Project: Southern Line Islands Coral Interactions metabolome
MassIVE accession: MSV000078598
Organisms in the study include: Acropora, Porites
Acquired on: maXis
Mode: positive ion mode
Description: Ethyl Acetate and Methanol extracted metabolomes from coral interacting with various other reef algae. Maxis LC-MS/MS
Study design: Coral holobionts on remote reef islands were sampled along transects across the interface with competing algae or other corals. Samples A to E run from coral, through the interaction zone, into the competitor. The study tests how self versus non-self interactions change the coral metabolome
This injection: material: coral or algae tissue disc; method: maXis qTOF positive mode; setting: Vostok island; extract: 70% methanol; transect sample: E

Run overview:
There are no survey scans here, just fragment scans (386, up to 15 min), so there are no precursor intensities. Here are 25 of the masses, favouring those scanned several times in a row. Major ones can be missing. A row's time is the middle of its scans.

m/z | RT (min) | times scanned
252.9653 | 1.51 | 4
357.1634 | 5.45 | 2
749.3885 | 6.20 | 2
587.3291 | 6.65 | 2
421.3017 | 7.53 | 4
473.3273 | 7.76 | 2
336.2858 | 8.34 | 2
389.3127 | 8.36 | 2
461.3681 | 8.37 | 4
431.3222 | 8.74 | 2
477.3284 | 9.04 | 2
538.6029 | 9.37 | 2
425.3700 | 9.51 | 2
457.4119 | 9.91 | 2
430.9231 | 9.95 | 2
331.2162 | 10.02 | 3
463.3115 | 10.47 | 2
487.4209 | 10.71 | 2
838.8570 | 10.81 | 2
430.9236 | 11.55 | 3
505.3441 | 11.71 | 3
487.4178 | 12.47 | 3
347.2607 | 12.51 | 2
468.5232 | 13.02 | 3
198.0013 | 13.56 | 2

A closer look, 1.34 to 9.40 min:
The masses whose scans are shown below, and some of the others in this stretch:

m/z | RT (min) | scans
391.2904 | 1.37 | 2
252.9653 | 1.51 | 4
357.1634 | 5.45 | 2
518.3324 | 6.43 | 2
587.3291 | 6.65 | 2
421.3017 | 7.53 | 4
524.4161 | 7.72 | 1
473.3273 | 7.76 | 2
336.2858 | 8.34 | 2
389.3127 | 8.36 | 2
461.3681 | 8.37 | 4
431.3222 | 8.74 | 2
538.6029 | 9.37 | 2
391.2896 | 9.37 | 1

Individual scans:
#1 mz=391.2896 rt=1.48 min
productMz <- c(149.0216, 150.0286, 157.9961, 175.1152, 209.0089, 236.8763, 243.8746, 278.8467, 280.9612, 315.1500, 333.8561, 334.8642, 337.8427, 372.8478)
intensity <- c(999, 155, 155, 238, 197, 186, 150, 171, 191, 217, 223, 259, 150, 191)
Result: Best ion formula, uncertain: C24H39O4+. This scan alone may not settle the call. Much of the strong signal is not assigned to this ion.

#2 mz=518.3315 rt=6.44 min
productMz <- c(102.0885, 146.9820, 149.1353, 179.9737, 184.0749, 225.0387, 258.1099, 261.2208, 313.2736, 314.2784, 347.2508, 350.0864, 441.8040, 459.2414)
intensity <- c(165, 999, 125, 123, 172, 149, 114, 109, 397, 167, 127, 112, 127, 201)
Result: Best ion formula, uncertain: C26H49NO7P+. This scan alone may not settle the call.

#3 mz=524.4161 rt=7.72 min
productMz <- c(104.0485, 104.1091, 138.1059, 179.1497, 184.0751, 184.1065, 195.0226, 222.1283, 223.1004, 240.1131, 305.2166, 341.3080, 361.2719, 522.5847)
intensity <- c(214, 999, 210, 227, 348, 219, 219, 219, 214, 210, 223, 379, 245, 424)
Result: Best ion formula, uncertain: C27H59NO6P+. This scan alone may not settle the call.

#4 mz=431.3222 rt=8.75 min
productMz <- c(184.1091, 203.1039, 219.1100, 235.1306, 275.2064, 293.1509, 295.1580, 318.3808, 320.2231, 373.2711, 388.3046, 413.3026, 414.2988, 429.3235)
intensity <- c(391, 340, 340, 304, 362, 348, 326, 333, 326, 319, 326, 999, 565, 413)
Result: Best ion formula, uncertain: C27H43O4+. This spectrum alone may not be enough to confirm it. Much of the strong signal is not assigned to this ion.

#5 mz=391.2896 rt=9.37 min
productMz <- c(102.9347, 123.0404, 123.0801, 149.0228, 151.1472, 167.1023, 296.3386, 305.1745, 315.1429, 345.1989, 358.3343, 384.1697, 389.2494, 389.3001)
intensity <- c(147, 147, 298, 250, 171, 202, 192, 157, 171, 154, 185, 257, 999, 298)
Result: Best ion formula, uncertain: C24H39O4+. This scan alone may not settle the call. Much of the strong signal is not assigned to this ion.

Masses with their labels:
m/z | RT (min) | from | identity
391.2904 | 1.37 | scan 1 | tentatively C24H39O4+ (the spectrum may be mixed)
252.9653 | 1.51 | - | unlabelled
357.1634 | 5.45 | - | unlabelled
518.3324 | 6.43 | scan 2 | tentatively C26H49NO7P+
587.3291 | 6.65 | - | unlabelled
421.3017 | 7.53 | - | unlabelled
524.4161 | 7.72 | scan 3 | tentatively C27H59NO6P+
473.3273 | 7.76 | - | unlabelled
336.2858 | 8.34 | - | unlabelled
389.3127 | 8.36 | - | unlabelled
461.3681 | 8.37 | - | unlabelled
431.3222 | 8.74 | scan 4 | tentatively C27H43O4+ (the spectrum may be mixed)
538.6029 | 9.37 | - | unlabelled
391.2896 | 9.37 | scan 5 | tentatively C24H39O4+ (the spectrum may be mixed)